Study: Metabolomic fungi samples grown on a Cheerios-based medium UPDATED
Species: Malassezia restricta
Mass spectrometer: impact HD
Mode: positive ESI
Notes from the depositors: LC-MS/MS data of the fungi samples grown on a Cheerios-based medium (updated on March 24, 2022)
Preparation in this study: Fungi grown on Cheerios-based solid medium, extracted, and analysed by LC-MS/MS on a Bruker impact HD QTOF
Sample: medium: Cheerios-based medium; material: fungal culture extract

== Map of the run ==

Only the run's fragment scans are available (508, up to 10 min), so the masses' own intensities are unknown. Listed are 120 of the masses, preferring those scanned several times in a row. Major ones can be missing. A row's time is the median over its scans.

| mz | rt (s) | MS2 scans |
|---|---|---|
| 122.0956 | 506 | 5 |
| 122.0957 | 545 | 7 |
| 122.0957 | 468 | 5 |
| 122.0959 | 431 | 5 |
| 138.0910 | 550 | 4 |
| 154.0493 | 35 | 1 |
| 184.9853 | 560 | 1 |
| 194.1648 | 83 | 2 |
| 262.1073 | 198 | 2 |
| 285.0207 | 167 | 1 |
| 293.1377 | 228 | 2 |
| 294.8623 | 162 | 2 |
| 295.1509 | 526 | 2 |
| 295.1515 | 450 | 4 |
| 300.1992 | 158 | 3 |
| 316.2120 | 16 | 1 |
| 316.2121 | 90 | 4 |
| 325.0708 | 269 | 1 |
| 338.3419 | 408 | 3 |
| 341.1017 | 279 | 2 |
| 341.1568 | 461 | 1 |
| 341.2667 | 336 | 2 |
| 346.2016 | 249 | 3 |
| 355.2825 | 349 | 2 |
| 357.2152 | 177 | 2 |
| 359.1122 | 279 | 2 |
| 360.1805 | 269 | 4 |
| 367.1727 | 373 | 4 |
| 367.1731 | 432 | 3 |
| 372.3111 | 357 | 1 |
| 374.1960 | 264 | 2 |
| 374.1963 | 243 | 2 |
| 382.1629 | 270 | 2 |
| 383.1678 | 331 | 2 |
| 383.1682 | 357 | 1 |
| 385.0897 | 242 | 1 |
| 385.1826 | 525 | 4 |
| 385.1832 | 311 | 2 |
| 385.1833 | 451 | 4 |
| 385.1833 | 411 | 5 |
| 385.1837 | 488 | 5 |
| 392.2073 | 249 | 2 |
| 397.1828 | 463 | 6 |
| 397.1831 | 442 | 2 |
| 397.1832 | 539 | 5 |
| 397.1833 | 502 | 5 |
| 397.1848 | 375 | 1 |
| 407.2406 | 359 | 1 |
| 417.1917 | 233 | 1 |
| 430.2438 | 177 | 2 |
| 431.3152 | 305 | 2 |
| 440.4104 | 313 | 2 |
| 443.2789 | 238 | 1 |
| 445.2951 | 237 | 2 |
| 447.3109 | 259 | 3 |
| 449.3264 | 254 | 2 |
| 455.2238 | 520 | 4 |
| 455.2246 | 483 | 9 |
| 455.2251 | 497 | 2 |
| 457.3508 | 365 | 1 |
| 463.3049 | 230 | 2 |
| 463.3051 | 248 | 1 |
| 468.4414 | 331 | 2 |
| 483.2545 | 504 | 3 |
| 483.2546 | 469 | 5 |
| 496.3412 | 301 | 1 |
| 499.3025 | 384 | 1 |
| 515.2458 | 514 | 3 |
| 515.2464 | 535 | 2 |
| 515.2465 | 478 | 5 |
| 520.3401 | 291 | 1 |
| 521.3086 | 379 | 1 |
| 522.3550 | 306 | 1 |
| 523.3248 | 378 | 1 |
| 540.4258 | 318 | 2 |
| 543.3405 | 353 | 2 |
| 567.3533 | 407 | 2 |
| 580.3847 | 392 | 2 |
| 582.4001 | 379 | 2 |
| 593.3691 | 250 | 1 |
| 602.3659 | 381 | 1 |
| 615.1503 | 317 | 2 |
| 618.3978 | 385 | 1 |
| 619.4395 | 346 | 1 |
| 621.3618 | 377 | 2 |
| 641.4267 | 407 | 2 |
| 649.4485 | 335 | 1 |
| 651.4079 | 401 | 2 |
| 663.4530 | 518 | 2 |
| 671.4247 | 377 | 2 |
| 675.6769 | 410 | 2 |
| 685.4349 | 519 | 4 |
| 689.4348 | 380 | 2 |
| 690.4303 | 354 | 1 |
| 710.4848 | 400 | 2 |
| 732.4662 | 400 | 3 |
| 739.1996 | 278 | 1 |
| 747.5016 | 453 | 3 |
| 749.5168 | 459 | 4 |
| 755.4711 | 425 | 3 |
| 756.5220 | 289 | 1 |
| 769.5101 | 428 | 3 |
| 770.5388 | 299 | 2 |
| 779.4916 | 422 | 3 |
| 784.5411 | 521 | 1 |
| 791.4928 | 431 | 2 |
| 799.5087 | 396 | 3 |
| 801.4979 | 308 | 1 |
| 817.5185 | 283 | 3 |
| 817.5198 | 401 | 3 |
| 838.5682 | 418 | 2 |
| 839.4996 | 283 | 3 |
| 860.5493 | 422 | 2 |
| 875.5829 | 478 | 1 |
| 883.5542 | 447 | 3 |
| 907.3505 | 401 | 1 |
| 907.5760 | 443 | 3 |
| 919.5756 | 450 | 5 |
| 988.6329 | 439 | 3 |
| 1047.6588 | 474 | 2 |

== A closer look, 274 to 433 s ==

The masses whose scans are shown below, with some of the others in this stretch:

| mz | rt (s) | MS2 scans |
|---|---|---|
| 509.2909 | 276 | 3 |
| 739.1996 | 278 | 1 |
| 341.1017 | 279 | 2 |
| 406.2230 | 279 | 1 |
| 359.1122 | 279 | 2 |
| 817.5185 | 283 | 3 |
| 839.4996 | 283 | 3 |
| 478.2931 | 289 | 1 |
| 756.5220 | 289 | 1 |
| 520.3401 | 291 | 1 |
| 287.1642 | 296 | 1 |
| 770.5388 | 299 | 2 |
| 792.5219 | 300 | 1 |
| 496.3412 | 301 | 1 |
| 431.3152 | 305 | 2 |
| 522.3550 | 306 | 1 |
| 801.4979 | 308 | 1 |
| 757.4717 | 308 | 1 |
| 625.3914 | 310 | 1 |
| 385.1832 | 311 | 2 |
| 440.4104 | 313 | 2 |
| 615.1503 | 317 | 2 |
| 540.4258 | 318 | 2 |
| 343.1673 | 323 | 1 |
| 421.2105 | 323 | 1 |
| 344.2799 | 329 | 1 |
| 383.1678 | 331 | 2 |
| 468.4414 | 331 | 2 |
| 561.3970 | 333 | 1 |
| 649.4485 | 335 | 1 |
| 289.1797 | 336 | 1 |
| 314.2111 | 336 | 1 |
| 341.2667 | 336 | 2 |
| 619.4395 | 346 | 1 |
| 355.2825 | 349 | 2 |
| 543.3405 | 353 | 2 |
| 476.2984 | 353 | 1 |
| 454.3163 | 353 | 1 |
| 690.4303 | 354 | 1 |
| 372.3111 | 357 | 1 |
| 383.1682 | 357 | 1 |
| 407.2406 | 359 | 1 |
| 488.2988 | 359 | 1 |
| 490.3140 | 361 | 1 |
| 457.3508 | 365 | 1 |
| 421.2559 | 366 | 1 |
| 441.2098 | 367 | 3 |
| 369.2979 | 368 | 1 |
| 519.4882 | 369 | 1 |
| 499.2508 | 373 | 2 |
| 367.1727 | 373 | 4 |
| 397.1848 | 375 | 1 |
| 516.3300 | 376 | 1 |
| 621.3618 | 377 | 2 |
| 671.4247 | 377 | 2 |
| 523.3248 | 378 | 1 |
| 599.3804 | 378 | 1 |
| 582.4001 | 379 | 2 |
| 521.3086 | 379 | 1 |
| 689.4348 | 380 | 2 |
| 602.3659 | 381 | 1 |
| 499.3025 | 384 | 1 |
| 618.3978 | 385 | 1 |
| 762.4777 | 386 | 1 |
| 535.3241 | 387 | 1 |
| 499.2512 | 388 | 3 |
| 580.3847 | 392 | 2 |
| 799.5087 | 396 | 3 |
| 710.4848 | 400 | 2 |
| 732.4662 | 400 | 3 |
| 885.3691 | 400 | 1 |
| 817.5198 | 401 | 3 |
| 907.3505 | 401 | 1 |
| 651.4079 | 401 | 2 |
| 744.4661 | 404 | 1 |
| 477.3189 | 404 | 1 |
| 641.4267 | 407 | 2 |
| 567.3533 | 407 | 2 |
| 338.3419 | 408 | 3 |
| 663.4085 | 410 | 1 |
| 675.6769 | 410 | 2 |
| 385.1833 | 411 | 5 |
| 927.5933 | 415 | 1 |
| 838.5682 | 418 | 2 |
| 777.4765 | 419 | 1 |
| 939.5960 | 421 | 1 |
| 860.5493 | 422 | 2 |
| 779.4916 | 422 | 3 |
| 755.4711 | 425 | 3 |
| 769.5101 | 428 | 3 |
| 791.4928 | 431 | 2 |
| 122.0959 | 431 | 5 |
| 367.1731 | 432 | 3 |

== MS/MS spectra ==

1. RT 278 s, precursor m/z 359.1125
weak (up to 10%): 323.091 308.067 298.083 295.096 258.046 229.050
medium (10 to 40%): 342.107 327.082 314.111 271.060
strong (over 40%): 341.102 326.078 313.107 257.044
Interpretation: Ion C19H19O7+, likely [M+H]+ of C19H18O7; structure open.
Peaks:
  229.050 C13H9O4+
  257.044 C14H9O5+
  271.060 C15H11O5+ loss of C4H8O2
  295.096 C18H15O4+ loss of CH2O2 + H2O
  313.107 C18H17O5+ loss of CH2O2
  323.091 C19H15O5+ loss of 2 H2O
  326.078 C18H14O6+•
  341.102 C19H17O6+ loss of H2O

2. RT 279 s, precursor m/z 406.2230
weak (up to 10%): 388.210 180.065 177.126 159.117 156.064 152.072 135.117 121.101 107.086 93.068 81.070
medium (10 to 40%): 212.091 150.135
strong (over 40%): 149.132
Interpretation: Best ion formula, uncertain: C22H32NO6+.
Peaks:
  81.070 C6H9+
  93.068 C7H9+
  107.086 C8H11+
  121.101 C9H13+
  135.117 C10H15+
  149.132 C11H17+
  156.064 C7H10NO3+
  177.126 C12H17O+
  180.065 C9H10NO3+
  212.091 C10H14NO4+
  388.210 C22H30NO5+ loss of H2O

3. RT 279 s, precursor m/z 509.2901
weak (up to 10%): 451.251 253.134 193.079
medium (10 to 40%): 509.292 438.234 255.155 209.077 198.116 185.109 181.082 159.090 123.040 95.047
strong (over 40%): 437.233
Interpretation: No confident match or formula.

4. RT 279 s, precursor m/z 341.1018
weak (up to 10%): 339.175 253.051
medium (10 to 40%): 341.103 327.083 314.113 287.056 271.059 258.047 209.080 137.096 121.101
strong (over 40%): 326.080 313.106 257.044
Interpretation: Elutes with scan 1, and the two masses fit one molecule, C19H18O7, as [M+H]+ there and [M+H-H2O]+ here. That would make the ion C19H17O6+.
Peaks:
  257.044 C14H9O5+ loss of C5H8O
  271.059 C15H11O5+ loss of C4H6O
  287.056 C15H11O6+ loss of C4H6
  313.106 C18H17O5+ loss of CO
  326.080 C18H14O6+•
  341.103 C19H17O6+ precursor

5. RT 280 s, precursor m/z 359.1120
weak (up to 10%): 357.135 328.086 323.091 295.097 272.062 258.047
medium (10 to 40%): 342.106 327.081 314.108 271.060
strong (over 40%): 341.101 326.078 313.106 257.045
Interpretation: Ion C19H19O7+, likely [M+H]+ of C19H18O7; structure open.
Peaks:
  257.045 C14H9O5+
  271.060 C15H11O5+ loss of C4H8O2
  295.097 C18H15O4+ loss of CH2O2 + H2O
  313.106 C18H17O5+ loss of CH2O2
  323.091 C19H15O5+ loss of 2 H2O
  326.078 C18H14O6+•
  341.101 C19H17O6+ loss of H2O

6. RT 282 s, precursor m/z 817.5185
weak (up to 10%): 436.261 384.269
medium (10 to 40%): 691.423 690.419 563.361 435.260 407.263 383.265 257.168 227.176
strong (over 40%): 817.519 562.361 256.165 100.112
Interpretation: Best ion formula, uncertain: C41H69N8O9+.
Peaks:
  100.112 C6H14N+
  227.176 C12H23N2O2+
  256.165 C12H22N3O3+
  817.519 C41H69N8O9+ precursor

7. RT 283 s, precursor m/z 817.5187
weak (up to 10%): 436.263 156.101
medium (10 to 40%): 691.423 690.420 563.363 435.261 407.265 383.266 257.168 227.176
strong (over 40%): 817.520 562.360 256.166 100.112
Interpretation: Best ion formula, uncertain: C41H69N8O9+.
Peaks:
  100.112 C6H14N+
  156.101 C8H14NO2+
  227.176 C12H23N2O2+
  256.166 C12H22N3O3+
  817.520 C41H69N8O9+ precursor

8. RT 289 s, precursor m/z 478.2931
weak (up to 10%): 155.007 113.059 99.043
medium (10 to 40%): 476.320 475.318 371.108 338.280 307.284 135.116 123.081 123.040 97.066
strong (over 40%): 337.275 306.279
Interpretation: lysophosphatidylethanolamine; LPE 18:2; C23H44NO7P; [M+H]+. Double-bond position and branching are not determined.
Peaks:
  97.066 C6H9O+
  99.043 C5H7O2+
  113.059 C6H9O2+
  135.116 C10H15+
  306.279 C20H36NO+
  337.275 C21H37O3+

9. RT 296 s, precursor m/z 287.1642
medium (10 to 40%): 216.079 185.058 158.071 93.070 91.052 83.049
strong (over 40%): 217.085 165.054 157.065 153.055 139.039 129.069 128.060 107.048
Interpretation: Ion formula C18H23O3+; adduct and structure open.
Peaks:
  83.049 C5H7O+
  93.070 C7H9+
  107.048 C7H7O+
  129.069 C10H9+
  139.039 C7H7O3+
  153.055 C8H9O3+
  157.065 C11H9O+
  165.054 C9H9O3+
  185.058 C12H9O2+
  216.079 C13H12O3+•
  217.085 C13H13O3+ loss of C5H10

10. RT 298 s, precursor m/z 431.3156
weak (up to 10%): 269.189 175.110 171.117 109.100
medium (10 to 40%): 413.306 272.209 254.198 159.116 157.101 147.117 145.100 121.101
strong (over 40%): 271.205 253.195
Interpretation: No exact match. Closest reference: diosgenin, CC1CCC2(OC1)OC1CC3C4CC=C5CC(O)CCC5(C)C4CCC3(C)C1C2C ([M+H]+ 415.3207), shifted by +15.9949 (+O). So [M+H]+ of C27H42O4. Most simply an extra oxygen (hydroxylated or oxidized form), position undetermined. The link is tentative.
Peaks:
  109.100 C8H13+
  121.101 C9H13+
  145.100 C11H13+
  147.117 C11H15+
  157.101 C12H13+
  159.116 C12H15+
  171.117 C13H15+
  175.110 C12H15O+
  253.195 C19H25+
  269.189 C19H25O+
  271.205 C19H27O+

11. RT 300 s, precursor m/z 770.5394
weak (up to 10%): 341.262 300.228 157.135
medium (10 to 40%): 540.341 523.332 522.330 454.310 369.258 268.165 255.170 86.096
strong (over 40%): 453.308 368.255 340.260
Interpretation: [M+H]+ of C38H71N7O9; a weak lead is CCCCCCCC(=O)NCC(=O)NC(C)C(=O)NC(CC(C)C)C(=O)NC(C)(C)C(=O)NC(CO)C(=O)NC(C(=O)NC(CO)CC(C)C)C(C)CC or something close to it.
Chance of each structure for C38H71N7O9 [M+H]+:
  CCCCCCCC(=O)NCC(=O)NC(C)C(=O)NC(CC(C)C)C(=O)NC(C)(C)C(=O)NC(CO)C(=O)NC(C(=O)NC(CO)CC(C)C)C(C)CC, p=0.23
  not listed, p=0.77
Peaks:
  86.096 C5H12N+
  255.170 C13H23N2O3+
  268.165 C13H22N3O3+
  300.228 C15H30N3O3+
  522.330 C26H44N5O6+
  540.341 C26H46N5O7+

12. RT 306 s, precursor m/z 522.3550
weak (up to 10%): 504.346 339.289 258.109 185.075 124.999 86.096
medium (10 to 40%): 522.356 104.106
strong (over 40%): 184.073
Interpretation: lysophosphatidylcholine; LPC 18:1; C26H52NO7P; [M+H]+. The chain is known only by its carbons and double bonds.
Peaks:
  86.096 C5H12N+
  104.106 C5H14NO+
  124.999 C2H6O4P+
  184.073 C5H15NO4P+
  504.346 C26H51NO6P+ loss of H2O
  522.356 C26H53NO7P+ precursor

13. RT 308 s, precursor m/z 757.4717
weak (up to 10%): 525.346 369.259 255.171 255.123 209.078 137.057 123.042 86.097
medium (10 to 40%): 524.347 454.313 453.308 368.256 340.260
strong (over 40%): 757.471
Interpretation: By mass alone: 86.097 C5H12N+.

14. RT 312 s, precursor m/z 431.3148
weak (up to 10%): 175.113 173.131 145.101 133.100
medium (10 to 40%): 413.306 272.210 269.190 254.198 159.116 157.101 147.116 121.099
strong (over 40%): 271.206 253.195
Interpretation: Level 3: related to the [M+H]+ ion of diosgenin, CC1CCC2(OC1)OC1CC3C4CC=C5CC(O)CCC5(C)C4CCC3(C)C1C2C, with +O (+15.9949 Da). That gives C27H42O4 ([M+H]+). Most simply an extra oxygen (hydroxylated or oxidized form), position undetermined. The scaffold is a hypothesis.
Peaks:
  133.100 C10H13+
  145.101 C11H13+
  147.116 C11H15+
  157.101 C12H13+
  159.116 C12H15+
  173.131 C13H17+
  175.113 C12H15O+
  253.195 C19H25+
  269.190 C19H25O+
  271.206 C19H27O+

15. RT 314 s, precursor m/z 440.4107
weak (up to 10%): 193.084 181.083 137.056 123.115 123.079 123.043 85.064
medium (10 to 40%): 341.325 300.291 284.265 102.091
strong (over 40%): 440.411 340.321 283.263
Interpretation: Ion C27H54NO3+, likely [M+H]+ of C27H53NO3; structure open. Class: Fatty Acyls.
Chance of each structure for C27H53NO3 [M+H]+:
  CCCCCCCCCCCCCCCC(=O)OCCN1C(C)(C)CC(O)CC1(C)C (in silico), p=0.21
  not listed, p=0.79
Peaks:
  85.064 C5H9O+
  102.091 C5H12NO+
  283.263 C18H35O2+
  300.291 C18H38NO2+
  340.321 C21H42NO2+
  440.411 C27H54NO3+ precursor

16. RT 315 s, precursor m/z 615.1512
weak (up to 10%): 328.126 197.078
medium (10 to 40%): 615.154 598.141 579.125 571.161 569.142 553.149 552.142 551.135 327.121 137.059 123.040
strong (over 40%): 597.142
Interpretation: Ion formula C33H27O12+; adduct and structure open.
Peaks:
  327.121 C19H19O5+
  551.135 C32H23O9+ loss of CH2O2 + H2O
  552.142 C32H24O9+•
  553.149 C32H25O9+ loss of CH2O3
  569.142 C32H25O10+ loss of CH2O2
  571.161 C32H27O10+ loss of CO2
  579.125 C33H23O10+ loss of 2 H2O
  597.142 C33H25O11+ loss of H2O
  598.141 C33H26O11+•
  615.154 C33H27O12+ precursor

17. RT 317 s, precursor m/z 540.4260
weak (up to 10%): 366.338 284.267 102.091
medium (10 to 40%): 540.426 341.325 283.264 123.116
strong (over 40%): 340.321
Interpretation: Ion C31H58NO6+, likely [M+H]+ of C31H57NO6; structure open. Class: Fatty Acyls.
Chance of each structure for C31H57NO6 [M+H]+:
  CCCCCCCCCCCCCCCC(=O)OCCN1C(C)(C)CC(OC(=O)CCC(=O)O)CC1(C)C (in silico), p=0.23
  not listed, p=0.77
Peaks:
  102.091 C5H12NO+
  123.116 C9H15+
  283.264 C18H35O2+
  340.321 C21H42NO2+
  366.338 C23H44NO2+
  540.426 C31H58NO6+ precursor

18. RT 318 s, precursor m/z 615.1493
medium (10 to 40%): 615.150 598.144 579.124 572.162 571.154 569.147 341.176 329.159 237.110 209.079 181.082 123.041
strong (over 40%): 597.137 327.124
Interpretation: Ion formula C33H27O12+; adduct and structure open.
Peaks:
  327.124 C19H19O5+
  569.147 C32H25O10+ loss of CH2O2
  571.154 C32H27O10+ loss of CO2
  579.124 C33H23O10+ loss of 2 H2O
  597.137 C33H25O11+ loss of H2O
  598.144 C33H26O11+•
  615.150 C33H27O12+ precursor

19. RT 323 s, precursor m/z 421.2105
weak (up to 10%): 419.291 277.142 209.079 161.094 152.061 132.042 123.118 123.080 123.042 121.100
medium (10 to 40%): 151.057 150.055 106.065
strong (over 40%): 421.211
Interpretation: Ion C23H30N2NaO4+, likely [M+Na]+ of C23H30N2O4; structure open. This ion alone may not settle the call.
Peaks:
  106.065 C7H8N+
  132.042 C6H7NNaO+
  150.055 C8H8NO2+
  161.094 C9H14NaO+
  421.211 C23H30N2NaO4+ precursor

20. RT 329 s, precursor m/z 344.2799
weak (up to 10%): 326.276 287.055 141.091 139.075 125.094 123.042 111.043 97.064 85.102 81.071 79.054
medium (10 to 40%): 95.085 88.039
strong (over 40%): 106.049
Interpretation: Tentative: Ser-C16:0 (C19H37NO4, [M+H]+), CCCCCCCCCCCCCCCC(=O)NC(CO)C(=O)O, or a close isomer. Branching and double-bond position are not determined by this spectrum.
Peaks:
  81.071 C6H9+
  85.102 C6H13+
  88.039 C3H6NO2+
  95.085 C7H11+
  106.049 C3H8NO3+

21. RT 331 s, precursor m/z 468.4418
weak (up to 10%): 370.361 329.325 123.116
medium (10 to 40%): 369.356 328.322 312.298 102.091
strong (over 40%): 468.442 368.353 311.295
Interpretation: [M+H]+ of C29H57NO3; a weak lead is CCCCCCCCCCCCCCCCCC(=O)OCCN1C(C)(C)CC(O)CC1(C)C or something close to it. Class: Fatty Acyls.
Peaks:
  102.091 C5H12NO+
  311.295 C20H39O2+
  328.322 C20H42NO2+
  368.353 C23H46NO2+
  468.442 C29H58NO3+ precursor

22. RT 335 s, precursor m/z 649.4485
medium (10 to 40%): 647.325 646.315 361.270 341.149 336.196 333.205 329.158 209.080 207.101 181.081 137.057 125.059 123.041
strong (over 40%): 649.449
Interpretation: Best ion formula, uncertain: C35H61N4O7+. This ion alone may not settle the call.
Peaks:
  125.059 C7H9O2+
  207.101 C12H15O3+
  336.196 C22H26NO2+
  341.149 C19H21N2O4+
  361.270 C18H37N2O5+
  649.449 C35H61N4O7+ precursor

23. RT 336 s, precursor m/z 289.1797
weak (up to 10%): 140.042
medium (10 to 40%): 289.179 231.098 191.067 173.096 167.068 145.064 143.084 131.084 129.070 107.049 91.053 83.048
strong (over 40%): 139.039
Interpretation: Ion C18H25O3+, likely [M+H]+ of C18H24O3; structure open.
Chance of each structure:
  CCCCCC=CC=CC=Cc1cc(OC)c(C)c(=O)o1 as [M+H]+ (in silico), p=0.19
  CC=CC=CCCCCC(O)Cc1cc(OC)c(C)c(=O)o1 as [M+H-H2O]+, p=0.08
  not listed, p=0.73
Peaks:
  83.048 C5H7O+
  107.049 C7H7O+
  129.070 C10H9+
  131.084 C10H11+
  139.039 C7H7O3+
  143.084 C11H11+
  145.064 C10H9O+
  173.096 C12H13O+
  289.179 C18H25O3+ precursor

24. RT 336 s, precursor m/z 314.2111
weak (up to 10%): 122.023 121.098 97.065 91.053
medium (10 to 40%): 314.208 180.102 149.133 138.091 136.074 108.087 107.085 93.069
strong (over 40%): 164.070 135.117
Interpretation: Ion C20H28NO2+, likely [M+H]+ of C20H27NO2; structure open.
Peaks:
  91.053 C7H7+
  93.069 C7H9+
  97.065 C6H9O+
  107.085 C8H11+
  122.023 C6H4NO2+
  135.117 C10H15+
  138.091 C8H12NO+
  149.133 C11H17+
  164.070 C9H10NO2+
  180.102 C10H14NO2+
  314.208 C20H28NO2+ precursor

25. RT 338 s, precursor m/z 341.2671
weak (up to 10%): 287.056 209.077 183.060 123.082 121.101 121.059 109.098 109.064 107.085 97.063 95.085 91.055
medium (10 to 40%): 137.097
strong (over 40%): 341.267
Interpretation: Best ion formula, uncertain: C20H37O4+. This scan alone may not settle the call.

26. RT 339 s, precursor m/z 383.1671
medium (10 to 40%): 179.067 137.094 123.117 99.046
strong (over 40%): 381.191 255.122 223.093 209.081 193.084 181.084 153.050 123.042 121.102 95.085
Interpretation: Best ion formula, uncertain: C17H28NaO8+. This scan alone may not settle the call.
Peaks:
  95.085 C7H11+
  121.102 C9H13+
  123.117 C9H15+
  137.094 C7H14NaO+
  179.067 C8H12NaO3+
  193.084 C9H14NaO3+
  223.093 C10H16NaO4+
  255.122 C13H19O5+

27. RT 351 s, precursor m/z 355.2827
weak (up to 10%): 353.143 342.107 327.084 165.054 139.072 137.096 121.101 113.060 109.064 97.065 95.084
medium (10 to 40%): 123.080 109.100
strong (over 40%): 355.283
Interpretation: Best ion formula, uncertain: C21H39O4+. This scan alone may not settle the call.

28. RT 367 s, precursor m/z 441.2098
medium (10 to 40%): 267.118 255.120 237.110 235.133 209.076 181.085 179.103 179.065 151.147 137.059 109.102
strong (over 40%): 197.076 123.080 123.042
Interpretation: Best ion formula, uncertain: C20H34NaO9+. This scan alone may not settle the call.
Peaks:
  109.102 C8H13+
  151.147 C11H19+
  179.103 C9H16NaO2+
  235.133 C14H19O3+

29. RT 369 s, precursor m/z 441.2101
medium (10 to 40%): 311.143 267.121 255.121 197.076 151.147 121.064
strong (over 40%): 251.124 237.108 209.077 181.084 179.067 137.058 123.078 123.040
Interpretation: Best ion formula, uncertain: C20H34NaO9+. This scan alone may not settle the call.
Peaks:
  121.064 C8H9O+
  151.147 C11H19+
  179.067 C8H12NaO3+
  251.124 C12H20NaO4+

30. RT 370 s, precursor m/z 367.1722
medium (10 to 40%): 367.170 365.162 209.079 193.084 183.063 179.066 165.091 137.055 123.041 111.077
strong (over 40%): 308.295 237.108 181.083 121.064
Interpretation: Best ion formula, uncertain: C19H27O7+. This scan alone may not settle the call. Much of the strong signal is not assigned to this ion.

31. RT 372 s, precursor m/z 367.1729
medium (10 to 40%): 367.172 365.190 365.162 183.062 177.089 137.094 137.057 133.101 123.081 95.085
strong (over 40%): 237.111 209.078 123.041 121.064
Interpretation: Best ion formula, uncertain: C19H27O7+. This scan alone may not settle the call. Much of the strong signal is not assigned to this ion.

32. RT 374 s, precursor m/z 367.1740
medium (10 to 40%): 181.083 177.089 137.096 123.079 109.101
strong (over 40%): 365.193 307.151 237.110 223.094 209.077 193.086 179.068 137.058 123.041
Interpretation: Best ion formula, uncertain: C19H27O7+. Much of the strong signal is not assigned to this ion.

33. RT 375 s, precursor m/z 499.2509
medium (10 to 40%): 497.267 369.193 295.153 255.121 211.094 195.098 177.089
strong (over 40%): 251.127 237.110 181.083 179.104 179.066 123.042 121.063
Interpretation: Candidate ion formulas, none certain: C23H40NaO10+, score 0.09.

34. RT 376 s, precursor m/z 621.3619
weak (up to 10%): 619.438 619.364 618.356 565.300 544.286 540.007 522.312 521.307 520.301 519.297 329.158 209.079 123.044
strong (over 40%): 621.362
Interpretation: Neutral losses: C4H8 to 565.300.

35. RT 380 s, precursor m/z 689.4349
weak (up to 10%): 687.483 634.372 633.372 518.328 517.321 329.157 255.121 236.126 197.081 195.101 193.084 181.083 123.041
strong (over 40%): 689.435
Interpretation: Neutral losses: C4H8 to 633.372.

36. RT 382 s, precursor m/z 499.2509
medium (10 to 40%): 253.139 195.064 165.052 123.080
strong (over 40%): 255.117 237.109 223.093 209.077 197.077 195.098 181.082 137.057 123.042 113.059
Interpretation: Unknown.

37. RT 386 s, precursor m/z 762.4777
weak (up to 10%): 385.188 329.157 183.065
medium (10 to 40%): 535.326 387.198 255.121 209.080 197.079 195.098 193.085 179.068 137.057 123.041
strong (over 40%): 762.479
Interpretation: Unknown.

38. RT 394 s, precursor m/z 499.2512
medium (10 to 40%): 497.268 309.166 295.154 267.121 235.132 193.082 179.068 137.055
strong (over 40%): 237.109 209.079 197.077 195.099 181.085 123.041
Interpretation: Unassigned.

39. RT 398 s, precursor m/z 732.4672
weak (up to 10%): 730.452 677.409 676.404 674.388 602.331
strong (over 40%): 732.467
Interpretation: Neutral losses: C4H8 to 676.404. Candidate ion formulas, none certain: C41H66NO10+, score 0.17.

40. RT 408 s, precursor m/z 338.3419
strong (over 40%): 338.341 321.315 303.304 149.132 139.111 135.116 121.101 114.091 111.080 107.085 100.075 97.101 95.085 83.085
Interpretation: Ion formula C22H44NO+; adduct and structure open.
Peaks:
  83.085 C6H11+
  95.085 C7H11+
  97.101 C7H13+
  100.075 C5H10NO+
  107.085 C8H11+
  111.080 C7H11O+
  114.091 C6H12NO+
  121.101 C9H13+
  135.116 C10H15+
  139.111 C9H15O+
  149.132 C11H17+
  303.304 C22H39+ loss of H2O + NH3
  321.315 C22H41O+ loss of NH3
  338.341 C22H44NO+ precursor

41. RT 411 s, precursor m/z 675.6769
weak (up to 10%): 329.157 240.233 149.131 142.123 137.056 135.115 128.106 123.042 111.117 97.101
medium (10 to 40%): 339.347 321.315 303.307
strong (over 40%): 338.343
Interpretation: Ion formula C44H87N2O2+; adduct and structure open. Class: Fatty Acyls.
Peaks:
  97.101 C7H13+
  111.117 C8H15+
  128.106 C7H14NO+
  142.123 C8H16NO+
  149.131 C11H17+
  240.233 C15H30NO+
  321.315 C22H41O+
  338.343 C22H44NO+

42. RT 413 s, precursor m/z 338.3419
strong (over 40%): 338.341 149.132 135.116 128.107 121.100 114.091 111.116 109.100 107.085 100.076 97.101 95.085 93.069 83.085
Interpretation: Ion formula C22H44NO+; adduct and structure open. Class: Fatty Acyls.
Peaks:
  83.085 C6H11+
  93.069 C7H9+
  95.085 C7H11+
  97.101 C7H13+
  100.076 C5H10NO+
  107.085 C8H11+
  109.100 C8H13+
  111.116 C8H15+
  114.091 C6H12NO+
  121.100 C9H13+
  128.107 C7H14NO+
  135.116 C10H15+
  149.132 C11H17+
  338.341 C22H44NO+ precursor

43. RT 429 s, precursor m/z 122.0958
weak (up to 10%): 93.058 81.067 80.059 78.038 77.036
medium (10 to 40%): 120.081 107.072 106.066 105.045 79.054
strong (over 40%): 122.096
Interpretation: Ion C8H12N+, likely [M+H]+ of C8H11N; structure open. Class: Pyridines and derivatives.
Chance of each structure for C8H11N [M+H]+:
  2,4,6-Trimethylpyridine, Cc1cc(C)nc(C)c1, p=0.38
  2,3,6-trimethylpyridine, Cc1ccc(C)c(C)n1, p=0.04
  not listed, p=0.58
Peaks:
  79.054 C6H7+ loss of C2H5N
  106.066 C7H8N+ loss of CH4
  107.072 C7H9N+•
  122.096 C8H12N+ precursor

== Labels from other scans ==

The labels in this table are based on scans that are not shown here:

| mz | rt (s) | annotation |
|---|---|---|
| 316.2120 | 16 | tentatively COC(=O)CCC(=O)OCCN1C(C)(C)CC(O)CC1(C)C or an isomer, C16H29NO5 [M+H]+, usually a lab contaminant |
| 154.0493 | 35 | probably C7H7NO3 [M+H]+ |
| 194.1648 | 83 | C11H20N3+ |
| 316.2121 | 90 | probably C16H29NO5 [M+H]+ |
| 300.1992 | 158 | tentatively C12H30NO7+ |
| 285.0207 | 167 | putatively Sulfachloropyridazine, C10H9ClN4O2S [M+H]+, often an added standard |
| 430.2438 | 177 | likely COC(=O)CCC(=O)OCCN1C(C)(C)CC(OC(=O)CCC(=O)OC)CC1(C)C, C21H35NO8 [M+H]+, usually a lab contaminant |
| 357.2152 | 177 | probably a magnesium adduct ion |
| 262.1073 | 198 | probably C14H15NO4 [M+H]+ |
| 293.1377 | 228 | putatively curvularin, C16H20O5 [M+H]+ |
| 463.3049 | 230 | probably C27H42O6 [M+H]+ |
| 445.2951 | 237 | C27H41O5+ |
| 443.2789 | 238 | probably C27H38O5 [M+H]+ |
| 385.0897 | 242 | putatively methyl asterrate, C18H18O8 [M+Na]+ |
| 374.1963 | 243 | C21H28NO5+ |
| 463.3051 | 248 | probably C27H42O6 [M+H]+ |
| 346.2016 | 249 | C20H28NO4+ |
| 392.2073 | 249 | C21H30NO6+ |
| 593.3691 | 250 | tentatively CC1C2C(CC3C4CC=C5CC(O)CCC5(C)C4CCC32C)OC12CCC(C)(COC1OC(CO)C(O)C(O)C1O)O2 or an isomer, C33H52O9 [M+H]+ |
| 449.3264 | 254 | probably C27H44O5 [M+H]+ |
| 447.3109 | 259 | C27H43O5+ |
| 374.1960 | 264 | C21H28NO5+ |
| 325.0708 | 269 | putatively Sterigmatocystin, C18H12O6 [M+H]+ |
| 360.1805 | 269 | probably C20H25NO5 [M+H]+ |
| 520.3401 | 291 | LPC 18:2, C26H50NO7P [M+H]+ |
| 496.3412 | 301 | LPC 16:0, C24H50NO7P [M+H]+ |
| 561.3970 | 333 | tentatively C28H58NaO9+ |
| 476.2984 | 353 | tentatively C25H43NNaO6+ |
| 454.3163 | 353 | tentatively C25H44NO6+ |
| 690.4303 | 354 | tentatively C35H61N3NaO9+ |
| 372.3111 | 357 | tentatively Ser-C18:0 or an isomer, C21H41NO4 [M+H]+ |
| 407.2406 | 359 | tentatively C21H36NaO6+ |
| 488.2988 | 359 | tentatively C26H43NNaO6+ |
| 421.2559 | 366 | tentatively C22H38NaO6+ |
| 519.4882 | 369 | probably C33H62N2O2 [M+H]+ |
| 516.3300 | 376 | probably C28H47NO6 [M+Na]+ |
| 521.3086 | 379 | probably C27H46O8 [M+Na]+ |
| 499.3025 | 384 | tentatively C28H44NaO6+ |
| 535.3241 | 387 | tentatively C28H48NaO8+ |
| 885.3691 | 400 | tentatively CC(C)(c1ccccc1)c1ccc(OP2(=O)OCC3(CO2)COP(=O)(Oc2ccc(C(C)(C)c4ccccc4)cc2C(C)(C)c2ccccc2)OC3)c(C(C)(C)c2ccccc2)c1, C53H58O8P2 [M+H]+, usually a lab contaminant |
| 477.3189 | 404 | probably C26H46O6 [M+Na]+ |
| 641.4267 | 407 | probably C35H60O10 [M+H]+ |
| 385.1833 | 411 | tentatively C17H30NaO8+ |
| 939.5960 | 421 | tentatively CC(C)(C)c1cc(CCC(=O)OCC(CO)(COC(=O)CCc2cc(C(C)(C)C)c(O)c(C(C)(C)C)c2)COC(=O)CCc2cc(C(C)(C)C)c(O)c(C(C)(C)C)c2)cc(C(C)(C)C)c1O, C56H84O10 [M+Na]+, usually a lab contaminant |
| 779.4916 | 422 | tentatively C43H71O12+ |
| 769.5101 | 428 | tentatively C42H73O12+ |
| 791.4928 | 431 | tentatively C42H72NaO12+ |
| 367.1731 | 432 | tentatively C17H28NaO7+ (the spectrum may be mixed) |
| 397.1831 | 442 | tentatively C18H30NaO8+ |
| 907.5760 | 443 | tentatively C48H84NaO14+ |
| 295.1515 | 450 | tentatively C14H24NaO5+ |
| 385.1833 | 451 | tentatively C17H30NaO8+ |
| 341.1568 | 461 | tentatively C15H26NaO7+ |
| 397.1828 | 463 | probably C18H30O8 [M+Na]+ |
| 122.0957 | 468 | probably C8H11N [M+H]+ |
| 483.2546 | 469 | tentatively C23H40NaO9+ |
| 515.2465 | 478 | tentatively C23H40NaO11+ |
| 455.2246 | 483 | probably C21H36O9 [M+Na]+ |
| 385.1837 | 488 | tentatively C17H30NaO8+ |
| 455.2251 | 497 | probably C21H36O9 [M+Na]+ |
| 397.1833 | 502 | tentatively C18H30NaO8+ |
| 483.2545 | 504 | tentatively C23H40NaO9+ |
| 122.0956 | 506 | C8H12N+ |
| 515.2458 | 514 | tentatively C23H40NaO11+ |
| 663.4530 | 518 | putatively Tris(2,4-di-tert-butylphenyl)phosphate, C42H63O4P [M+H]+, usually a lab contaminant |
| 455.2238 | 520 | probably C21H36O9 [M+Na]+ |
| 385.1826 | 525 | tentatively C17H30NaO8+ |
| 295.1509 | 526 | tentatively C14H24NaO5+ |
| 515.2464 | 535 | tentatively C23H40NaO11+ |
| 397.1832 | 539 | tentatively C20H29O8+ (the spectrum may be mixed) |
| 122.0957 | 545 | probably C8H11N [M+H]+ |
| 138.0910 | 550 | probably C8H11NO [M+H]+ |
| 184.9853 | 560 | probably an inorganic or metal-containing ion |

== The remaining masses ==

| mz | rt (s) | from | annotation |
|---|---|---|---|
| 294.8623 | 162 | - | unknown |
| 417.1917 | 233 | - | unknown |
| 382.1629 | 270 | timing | probably [M+Na]+ of the molecule that gives 360.1805 (C20H25NO5) |
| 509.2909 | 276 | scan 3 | unknown |
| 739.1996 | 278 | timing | probably [2M+Na]+ of the molecule that gives 359.1122 (C19H18O7) |
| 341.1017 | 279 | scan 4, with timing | probably [M+H-H2O]+ of the molecule that gives 359.1122 (C19H18O7) |
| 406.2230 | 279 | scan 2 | tentatively C22H32NO6+ |
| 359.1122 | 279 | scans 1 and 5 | probably C19H18O7 [M+H]+ |
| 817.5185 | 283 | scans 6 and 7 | tentatively C41H69N8O9+ |
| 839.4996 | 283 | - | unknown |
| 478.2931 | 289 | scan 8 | LPE 18:2, C23H44NO7P [M+H]+ |
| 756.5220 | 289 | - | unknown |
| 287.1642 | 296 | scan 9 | C18H23O3+ |
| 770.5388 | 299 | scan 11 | tentatively CCCCCCCC(=O)NCC(=O)NC(C)C(=O)NC(CC(C)C)C(=O)NC(C)(C)C(=O)NC(CO)C(=O)NC(C(=O)NC(CO)CC(C)C)C(C)CC or an isomer, C38H71N7O9 [M+H]+ |
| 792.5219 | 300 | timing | probably [M+Na]+ of the molecule that gives 770.5388 (C38H71N7O9) |
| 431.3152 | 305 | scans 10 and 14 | probably C27H42O4 [M+H]+ |
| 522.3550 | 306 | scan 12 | LPC 18:1, C26H52NO7P [M+H]+ |
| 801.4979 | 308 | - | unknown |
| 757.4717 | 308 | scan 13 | unknown |
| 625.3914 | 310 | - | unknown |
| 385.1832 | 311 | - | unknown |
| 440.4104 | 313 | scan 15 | probably C27H53NO3 [M+H]+ |
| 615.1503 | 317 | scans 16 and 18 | C33H27O12+ |
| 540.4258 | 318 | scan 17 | probably C31H57NO6 [M+H]+ |
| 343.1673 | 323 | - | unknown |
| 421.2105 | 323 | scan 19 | probably C23H30N2O4 [M+Na]+ |
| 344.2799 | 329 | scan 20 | tentatively Ser-C16:0 or an isomer, C19H37NO4 [M+H]+ |
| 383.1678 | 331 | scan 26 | tentatively C17H28NaO8+ |
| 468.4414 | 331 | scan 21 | tentatively CCCCCCCCCCCCCCCCCC(=O)OCCN1C(C)(C)CC(O)CC1(C)C or an isomer, C29H57NO3 [M+H]+, usually a lab contaminant |
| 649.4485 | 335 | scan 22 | tentatively C35H61N4O7+ |
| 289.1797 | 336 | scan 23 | probably C18H24O3 [M+H]+ |
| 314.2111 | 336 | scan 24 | probably C20H27NO2 [M+H]+ |
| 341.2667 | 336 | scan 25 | tentatively C20H37O4+ |
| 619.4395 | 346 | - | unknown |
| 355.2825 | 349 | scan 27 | tentatively C21H39O4+ |
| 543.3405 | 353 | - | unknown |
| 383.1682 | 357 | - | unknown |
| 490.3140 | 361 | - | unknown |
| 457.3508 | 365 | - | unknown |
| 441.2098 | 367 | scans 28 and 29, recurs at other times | tentatively C20H34NaO9+ (perhaps background, or a peak's tail) |
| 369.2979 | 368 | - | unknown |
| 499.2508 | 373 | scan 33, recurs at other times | unknown (perhaps background, or a peak's tail) |
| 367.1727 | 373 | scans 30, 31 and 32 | tentatively C19H27O7+ (the spectrum may be mixed) |
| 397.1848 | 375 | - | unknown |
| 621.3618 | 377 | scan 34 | unknown |
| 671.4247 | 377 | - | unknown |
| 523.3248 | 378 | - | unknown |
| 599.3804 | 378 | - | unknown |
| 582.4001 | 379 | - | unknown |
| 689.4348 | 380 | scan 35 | unknown |
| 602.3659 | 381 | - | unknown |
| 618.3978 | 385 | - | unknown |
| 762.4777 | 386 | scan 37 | unknown |
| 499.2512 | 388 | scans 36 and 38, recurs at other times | unknown (perhaps background, or a peak's tail) |
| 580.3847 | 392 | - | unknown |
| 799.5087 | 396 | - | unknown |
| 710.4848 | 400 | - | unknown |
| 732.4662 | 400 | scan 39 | unknown |
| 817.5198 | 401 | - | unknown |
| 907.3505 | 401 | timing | probably [M+Na]+ of the molecule that gives 885.3691 (C53H58O8P2), usually a lab contaminant |
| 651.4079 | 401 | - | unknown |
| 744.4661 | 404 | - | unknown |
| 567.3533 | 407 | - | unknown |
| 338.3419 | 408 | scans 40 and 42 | C22H44NO+ |
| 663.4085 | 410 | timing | probably [M+Na]+ of the molecule that gives 641.4267 (C35H60O10) |
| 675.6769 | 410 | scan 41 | C44H87N2O2+ |
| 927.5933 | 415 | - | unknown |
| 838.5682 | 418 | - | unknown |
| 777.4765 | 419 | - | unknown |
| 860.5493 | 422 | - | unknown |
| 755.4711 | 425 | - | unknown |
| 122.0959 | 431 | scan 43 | probably C8H11N [M+H]+ |
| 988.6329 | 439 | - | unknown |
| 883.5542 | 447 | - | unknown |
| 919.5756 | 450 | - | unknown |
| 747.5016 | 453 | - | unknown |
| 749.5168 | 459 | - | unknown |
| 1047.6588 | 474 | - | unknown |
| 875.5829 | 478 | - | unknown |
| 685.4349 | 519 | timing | probably [M+Na]+ of the molecule that gives 663.4530 (putatively Tris(2,4-di-tert-butylphenyl)phosphate), usually a lab contaminant |
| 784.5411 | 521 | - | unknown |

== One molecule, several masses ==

- At 269 s, 2 masses probably come from one molecule, C20H25NO5: 360.1805 [M+H]+ and 382.1629 [M+Na]+.
- At 279 s, 3 masses probably come from one molecule, C19H18O7: 359.1122 [M+H]+, 341.1017 [M+H-H2O]+ and 739.1996 [2M+Na]+.
- At 299 s, 2 masses probably come from one molecule, tentatively CCCCCCCC(=O)NCC(=O)NC(C)C(=O)NC(CC(C)C)C(=O)NC(C)(C)C(=O)NC(CO)C(=O)NC(C(=O)NC(CO)CC(C)C)C(C)CC or an isomer (C38H71N7O9): 770.5388 [M+H]+ and 792.5219 [M+Na]+.
- At 400 s, 2 masses probably come from one molecule, tentatively CC(C)(c1ccccc1)c1ccc(OP2(=O)OCC3(CO2)COP(=O)(Oc2ccc(C(C)(C)c4ccccc4)cc2C(C)(C)c2ccccc2)OC3)c(C(C)(C)c2ccccc2)c1 (C53H58O8P2), usually a lab contaminant: 885.3691 [M+H]+ and 907.3505 [M+Na]+.
- At 407 s, 2 masses probably come from one molecule, C35H60O10: 641.4267 [M+H]+ and 663.4085 [M+Na]+.
- At 518 s, 2 masses probably come from one molecule, putatively Tris(2,4-di-tert-butylphenyl)phosphate (C42H63O4P), usually a lab contaminant: 663.4530 [M+H]+ and 685.4349 [M+Na]+.